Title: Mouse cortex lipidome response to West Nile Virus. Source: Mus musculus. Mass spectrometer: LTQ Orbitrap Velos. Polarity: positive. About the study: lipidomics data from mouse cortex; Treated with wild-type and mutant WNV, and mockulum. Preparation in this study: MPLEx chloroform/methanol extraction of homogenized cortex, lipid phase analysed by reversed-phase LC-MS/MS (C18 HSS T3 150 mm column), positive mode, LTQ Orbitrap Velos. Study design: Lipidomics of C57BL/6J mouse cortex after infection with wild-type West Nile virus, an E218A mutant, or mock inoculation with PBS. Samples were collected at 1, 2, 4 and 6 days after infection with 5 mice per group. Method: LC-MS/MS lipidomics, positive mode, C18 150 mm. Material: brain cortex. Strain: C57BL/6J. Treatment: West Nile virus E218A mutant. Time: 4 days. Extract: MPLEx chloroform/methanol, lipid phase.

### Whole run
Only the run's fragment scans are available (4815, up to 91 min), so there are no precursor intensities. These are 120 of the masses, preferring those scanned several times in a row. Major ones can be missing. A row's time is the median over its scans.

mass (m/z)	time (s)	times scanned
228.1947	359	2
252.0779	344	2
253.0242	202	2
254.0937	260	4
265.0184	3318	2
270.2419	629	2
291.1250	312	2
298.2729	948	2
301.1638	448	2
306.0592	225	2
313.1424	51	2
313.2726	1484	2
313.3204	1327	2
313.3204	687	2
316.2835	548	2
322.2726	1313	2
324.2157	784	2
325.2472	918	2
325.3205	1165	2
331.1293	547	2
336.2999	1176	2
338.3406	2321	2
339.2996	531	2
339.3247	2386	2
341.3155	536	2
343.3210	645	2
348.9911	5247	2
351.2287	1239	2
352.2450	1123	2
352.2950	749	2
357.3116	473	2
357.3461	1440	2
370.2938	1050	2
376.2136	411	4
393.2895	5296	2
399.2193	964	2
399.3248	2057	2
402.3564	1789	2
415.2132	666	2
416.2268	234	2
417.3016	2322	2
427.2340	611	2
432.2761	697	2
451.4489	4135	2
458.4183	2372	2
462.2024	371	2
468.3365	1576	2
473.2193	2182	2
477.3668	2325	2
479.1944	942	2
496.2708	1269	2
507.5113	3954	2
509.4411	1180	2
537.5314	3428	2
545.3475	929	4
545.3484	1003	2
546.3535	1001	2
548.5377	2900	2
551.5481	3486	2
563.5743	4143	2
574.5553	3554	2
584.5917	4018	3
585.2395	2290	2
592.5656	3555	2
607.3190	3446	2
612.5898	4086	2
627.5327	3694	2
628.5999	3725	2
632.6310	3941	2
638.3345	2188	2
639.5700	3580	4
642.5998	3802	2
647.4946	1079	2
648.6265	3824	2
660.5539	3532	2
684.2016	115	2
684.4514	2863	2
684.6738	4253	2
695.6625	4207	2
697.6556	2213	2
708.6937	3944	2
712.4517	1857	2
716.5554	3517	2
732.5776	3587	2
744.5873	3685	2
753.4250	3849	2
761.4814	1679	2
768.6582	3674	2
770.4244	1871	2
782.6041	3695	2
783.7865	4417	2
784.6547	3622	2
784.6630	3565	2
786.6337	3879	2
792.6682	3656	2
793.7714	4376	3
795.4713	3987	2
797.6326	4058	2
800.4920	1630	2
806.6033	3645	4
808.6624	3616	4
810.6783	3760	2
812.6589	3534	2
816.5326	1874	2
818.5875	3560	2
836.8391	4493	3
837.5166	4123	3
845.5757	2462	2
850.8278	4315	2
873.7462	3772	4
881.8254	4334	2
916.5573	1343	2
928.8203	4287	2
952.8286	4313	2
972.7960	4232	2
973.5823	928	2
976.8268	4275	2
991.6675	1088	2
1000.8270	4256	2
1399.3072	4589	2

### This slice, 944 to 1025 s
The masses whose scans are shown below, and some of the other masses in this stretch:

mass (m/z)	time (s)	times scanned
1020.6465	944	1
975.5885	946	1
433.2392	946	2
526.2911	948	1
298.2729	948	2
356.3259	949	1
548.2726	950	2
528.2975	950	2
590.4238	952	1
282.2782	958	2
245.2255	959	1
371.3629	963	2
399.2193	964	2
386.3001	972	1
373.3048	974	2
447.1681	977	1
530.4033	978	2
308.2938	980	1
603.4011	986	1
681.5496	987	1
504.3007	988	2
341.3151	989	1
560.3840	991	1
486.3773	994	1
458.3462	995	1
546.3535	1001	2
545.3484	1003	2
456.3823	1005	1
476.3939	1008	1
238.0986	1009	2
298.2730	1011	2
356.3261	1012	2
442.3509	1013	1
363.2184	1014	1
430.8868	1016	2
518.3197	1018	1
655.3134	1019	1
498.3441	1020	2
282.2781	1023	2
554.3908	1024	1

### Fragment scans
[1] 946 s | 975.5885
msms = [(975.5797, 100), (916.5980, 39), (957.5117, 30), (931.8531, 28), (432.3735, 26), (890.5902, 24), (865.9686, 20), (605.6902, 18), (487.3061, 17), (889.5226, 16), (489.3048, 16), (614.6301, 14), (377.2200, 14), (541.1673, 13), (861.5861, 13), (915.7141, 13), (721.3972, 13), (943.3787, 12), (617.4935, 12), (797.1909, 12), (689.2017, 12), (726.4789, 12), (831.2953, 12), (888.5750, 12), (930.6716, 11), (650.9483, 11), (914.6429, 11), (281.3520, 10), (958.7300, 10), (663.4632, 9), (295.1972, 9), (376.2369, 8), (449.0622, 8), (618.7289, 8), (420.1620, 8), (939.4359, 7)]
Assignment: Ion formula probably C58H87O8P2+. The selected precursor is its M+2 isotope peak.

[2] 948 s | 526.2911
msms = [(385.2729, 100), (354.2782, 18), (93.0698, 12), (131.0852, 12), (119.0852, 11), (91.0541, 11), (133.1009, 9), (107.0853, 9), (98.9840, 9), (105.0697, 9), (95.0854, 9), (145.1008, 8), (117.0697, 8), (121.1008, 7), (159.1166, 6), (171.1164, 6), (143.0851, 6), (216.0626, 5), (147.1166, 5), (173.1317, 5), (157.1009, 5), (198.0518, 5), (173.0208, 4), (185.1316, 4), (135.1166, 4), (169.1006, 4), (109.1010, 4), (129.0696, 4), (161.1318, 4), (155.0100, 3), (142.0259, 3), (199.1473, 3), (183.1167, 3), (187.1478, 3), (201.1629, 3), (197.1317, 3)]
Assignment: Lipid: LPE 22:6 (C27H44NO7P, [M+H]+).
Annotated peaks: 91.0541 C7H7+; 93.0698 C7H9+; 95.0854 C7H11+; 98.9840 H4O4P+; 105.0697 C8H9+; 107.0853 C8H11+; 117.0697 C9H9+; 119.0852 C9H11+; 121.1008 C9H13+; 131.0852 C10H11+; 133.1009 C10H13+; 135.1166 C10H15+; 143.0851 C11H11+; 145.1008 C11H13+; 147.1166 C11H15+; 157.1009 C12H13+; 159.1166 C12H15+; 171.1164 C13H15+; 173.0208 C3H10O6P+; 173.1317 C13H17+; 185.1316 C14H17+; 198.0518 C5H13NO5P+; 216.0626 C5H15NO6P+; 354.2782 C24H36NO+; 385.2729 C25H37O3+

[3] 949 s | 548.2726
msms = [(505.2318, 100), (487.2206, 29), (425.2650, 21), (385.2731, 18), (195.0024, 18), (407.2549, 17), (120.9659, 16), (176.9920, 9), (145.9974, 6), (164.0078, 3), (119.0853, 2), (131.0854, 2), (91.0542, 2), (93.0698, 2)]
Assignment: Elutes with scan 2, and the two masses fit one molecule, C27H44NO7P, as [M+H]+ there and [M+Na]+ here. Probably LPE 22:6, C27H44NO7P, as [M+Na]+. Confidence 0.77.
Annotated peaks: 145.9974 C2H6NNaO3P+; 176.9920 C3H7NaO5P+; 195.0024 C3H9NaO6P+; 385.2731 C25H37O3+; 407.2549 C25H36NaO3+; 487.2206 C25H37NaO6P+ (loss of C2H7NO); 505.2318 C25H39NaO7P+ (loss of C2H5N)

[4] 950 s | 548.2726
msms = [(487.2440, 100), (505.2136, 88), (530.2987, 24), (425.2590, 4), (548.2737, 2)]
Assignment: Appears at about the same time as scan 2, and together they fit one molecule, C27H44NO7P, as [M+H]+ there and [M+Na]+ here. That would make the ion C27H44NNaO7P+.

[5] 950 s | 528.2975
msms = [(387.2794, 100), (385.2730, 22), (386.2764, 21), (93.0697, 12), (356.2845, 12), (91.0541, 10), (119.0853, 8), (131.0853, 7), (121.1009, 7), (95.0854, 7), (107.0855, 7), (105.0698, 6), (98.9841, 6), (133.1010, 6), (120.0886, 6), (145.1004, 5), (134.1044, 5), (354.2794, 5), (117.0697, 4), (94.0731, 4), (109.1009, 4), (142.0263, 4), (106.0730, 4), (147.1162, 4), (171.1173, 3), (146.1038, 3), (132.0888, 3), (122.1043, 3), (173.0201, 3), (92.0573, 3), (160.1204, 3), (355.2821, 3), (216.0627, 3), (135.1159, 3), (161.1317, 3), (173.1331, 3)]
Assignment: Composition C27H45NO7P+; not identified further. The selected precursor is its M+2 isotope peak. Confidence 0.94.

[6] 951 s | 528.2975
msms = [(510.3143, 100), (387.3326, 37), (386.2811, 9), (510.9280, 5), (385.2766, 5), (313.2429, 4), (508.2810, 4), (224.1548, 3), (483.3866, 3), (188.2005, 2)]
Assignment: Composition C27H45NO7P+; not identified further. The selected precursor is its M+2 isotope peak.

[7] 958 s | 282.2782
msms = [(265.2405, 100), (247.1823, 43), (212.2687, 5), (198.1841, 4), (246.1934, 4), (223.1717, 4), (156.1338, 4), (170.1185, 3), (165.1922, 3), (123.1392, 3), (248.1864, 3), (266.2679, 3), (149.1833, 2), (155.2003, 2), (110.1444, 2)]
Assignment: Ion formula probably C18H36NO+.

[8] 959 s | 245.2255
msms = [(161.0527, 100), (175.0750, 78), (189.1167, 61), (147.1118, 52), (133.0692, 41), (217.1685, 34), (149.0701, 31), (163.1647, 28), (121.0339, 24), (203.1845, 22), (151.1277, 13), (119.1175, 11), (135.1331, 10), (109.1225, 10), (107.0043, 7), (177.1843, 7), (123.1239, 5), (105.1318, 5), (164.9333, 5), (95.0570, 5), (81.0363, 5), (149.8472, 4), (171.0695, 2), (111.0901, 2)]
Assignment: Composition C18H29+; not identified further. This scan alone may not settle the call. Much of the strong signal is not assigned to this ion.

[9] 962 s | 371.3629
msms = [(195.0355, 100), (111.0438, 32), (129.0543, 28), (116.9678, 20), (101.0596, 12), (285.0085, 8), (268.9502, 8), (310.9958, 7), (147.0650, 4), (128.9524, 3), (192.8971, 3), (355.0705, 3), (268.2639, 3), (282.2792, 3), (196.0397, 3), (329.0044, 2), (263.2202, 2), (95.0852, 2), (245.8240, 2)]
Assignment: Low-mass fragments fit 129.0543 C6H9O3+, 111.0438 C6H7O2+, 101.0596 C5H9O2+. No formula scored well. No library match.

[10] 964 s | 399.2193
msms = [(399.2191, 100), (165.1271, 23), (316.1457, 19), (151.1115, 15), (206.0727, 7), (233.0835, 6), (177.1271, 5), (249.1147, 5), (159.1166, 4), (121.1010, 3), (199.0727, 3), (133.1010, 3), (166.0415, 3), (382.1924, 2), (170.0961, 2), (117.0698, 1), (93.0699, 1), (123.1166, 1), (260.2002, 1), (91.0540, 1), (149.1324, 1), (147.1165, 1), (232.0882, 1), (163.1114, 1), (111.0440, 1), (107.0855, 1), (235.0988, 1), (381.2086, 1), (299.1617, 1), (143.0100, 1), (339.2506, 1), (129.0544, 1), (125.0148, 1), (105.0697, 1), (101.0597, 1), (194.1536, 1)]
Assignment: Low-mass fragments fit 170.0961 C12H12N+, 165.1271 C11H17O+, 159.1166 C12H15+, 151.1115 C10H15O+, 133.1010 C10H13+, 123.1166 C9H15+, 121.1010 C9H13+, 117.0698 C9H9+, 93.0699 C7H9+, 91.0540 C7H7+. Tentative formulas, best first: C24H32ClN2O+ 0.19. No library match.

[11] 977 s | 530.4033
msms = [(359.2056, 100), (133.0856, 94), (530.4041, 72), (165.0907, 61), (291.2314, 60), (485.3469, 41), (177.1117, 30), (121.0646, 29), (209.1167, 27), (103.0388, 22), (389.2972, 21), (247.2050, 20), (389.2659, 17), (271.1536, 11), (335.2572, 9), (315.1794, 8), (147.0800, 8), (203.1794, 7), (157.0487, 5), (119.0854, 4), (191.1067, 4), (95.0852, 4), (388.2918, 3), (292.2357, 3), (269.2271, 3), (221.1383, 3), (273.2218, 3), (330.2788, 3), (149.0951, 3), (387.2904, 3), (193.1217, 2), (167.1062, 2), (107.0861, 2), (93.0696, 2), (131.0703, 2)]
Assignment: Likely formula C29H52O7 ([M+NH4]+, ion C29H56NO7+). Confidence 0.89.
Candidates for C29H52O7 [M+NH4]+, with the chance of each: 0.10 CCCCCCCCCc1ccc(OCCOCCOCCOCCOCCOCCOCC)cc1; 0.03 CCCCCCCCC(C)(C)c1ccc(OCCOCCOCCOCCOCCOCCO)cc1 (in silico); 0.87 none of these
Annotated peaks: 103.0388 C4H7O3+; 119.0854 C9H11+; 121.0646 C8H9O+; 147.0800 C10H11O+; 157.0487 C7H9O4+; 165.0907 C10H13O2+; 203.1794 C15H23+; 209.1167 C12H17O3+; 247.2050 C17H27O+; 271.1536 C14H23O5+; 291.2314 C19H31O2+; 315.1794 C16H27O6+; 359.2056 C18H31O7+; 485.3469 C27H49O7+ (loss of C2H7N); 530.4041 C29H56NO7+ (precursor)

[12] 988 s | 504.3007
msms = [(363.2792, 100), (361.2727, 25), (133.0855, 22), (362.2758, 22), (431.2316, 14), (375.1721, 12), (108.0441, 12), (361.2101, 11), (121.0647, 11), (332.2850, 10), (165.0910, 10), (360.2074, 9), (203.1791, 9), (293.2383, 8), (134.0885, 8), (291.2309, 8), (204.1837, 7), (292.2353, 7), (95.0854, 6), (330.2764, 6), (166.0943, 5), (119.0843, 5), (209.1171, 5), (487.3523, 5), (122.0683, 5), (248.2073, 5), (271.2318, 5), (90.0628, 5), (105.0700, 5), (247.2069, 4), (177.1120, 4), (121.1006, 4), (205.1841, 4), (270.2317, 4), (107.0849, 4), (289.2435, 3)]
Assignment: Low-mass fragments fit 121.0647 C8H9O+, 108.0441 C6H6NO+, 95.0854 C7H11+. No formula scored well. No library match.

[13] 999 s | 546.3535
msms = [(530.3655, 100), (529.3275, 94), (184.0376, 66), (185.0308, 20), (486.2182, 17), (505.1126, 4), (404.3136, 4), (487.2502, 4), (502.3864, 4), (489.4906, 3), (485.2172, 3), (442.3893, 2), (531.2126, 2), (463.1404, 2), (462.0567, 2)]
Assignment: Likely formula C28H52NO7P ([M+H]+, ion C28H53NO7P+). This scan alone may not settle the call. Confidence 0.74.
Annotated peaks: 184.0376 C4H11NO5P+; 529.3275 C28H50O7P+ (loss of NH3)

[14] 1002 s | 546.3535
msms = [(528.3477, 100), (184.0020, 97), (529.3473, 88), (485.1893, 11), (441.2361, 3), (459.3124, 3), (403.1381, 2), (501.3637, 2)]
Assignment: Composition C28H53NO7P+; not identified further. This scan alone may not settle the call.

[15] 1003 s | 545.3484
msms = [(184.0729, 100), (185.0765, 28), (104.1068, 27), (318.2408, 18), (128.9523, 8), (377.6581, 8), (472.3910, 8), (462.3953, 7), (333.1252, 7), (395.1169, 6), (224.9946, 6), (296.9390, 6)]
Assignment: Ion formula probably C31H50N2O4P+. This ion alone may not settle the call. Confidence 0.51.
Annotated peaks: 104.1068 C5H14NO+; 184.0729 C5H15NO4P+; 333.1252 C18H22O4P+

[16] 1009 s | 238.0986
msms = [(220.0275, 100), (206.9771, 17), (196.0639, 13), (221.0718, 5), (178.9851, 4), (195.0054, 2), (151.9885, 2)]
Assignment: Composition C13H17ClNO+; not identified further. This scan alone may not settle the call. Much of the strong signal is not assigned to this ion.

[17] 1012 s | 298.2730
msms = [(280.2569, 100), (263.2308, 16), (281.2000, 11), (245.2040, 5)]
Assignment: Composition C18H36NO2+; not identified further. Much of the strong signal is not assigned to this ion.

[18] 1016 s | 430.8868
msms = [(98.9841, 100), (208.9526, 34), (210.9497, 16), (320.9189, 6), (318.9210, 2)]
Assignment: Likely inorganic or metal-containing ion. Confidence 0.80.

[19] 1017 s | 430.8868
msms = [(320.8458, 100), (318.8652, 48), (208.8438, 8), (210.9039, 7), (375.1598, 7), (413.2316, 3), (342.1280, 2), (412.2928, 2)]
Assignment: Likely inorganic or metal-containing ion. Confidence 0.80.

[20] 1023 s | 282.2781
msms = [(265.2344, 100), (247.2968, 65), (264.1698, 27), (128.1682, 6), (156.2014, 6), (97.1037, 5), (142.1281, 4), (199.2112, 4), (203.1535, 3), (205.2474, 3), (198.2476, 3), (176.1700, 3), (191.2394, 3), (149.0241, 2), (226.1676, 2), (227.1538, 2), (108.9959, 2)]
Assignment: Ion formula probably C18H36NO+. Much of the strong signal is not assigned to this ion.

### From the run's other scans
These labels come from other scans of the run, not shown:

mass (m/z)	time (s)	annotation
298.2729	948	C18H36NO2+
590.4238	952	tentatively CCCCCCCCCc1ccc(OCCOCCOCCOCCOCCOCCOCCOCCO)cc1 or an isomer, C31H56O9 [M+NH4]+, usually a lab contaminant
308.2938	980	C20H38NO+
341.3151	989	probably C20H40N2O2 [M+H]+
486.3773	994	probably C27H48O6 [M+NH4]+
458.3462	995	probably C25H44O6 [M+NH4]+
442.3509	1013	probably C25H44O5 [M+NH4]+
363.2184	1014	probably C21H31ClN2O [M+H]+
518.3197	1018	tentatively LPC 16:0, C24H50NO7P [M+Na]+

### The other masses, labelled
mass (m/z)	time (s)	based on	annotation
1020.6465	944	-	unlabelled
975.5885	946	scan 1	perhaps an isotope peak of C58H87O8P2+
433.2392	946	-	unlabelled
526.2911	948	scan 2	LPE 22:6, C27H44NO7P [M+H]+
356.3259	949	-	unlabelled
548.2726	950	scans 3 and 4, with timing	probably [M+Na]+ of the molecule that gives 526.2911 (LPE 22:6)
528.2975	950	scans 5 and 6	perhaps an isotope peak of C27H45NO7P+
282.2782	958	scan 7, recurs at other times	tentatively C18H36NO+ (perhaps background, or a peak's tail)
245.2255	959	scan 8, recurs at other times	probably C18H29+ (the spectrum may be mixed) (perhaps background, or a peak's tail)
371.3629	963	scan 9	unlabelled
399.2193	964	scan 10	unlabelled
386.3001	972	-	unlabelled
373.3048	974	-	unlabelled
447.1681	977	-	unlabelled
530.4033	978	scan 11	probably C29H52O7 [M+NH4]+
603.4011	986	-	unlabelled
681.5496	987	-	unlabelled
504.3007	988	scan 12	unlabelled
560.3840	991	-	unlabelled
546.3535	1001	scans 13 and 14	probably C28H52NO7P [M+H]+
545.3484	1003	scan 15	tentatively C31H50N2O4P+
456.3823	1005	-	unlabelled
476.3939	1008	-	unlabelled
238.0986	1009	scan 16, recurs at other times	probably C13H17ClNO+ (the spectrum may be mixed) (perhaps background, or a peak's tail)
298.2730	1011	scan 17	probably C18H36NO2+ (the spectrum may be mixed)
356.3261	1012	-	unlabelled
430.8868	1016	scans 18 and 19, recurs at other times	probably an inorganic or metal-containing ion (perhaps background, or a peak's tail)
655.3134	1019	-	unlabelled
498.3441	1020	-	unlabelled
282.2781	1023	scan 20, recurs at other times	tentatively C18H36NO+ (the spectrum may be mixed) (perhaps background, or a peak's tail)
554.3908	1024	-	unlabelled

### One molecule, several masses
- At 948 s, 2 masses probably come from one molecule, LPE 22:6 (C27H44NO7P): 526.2911 [M+H]+ and 548.2726 [M+Na]+.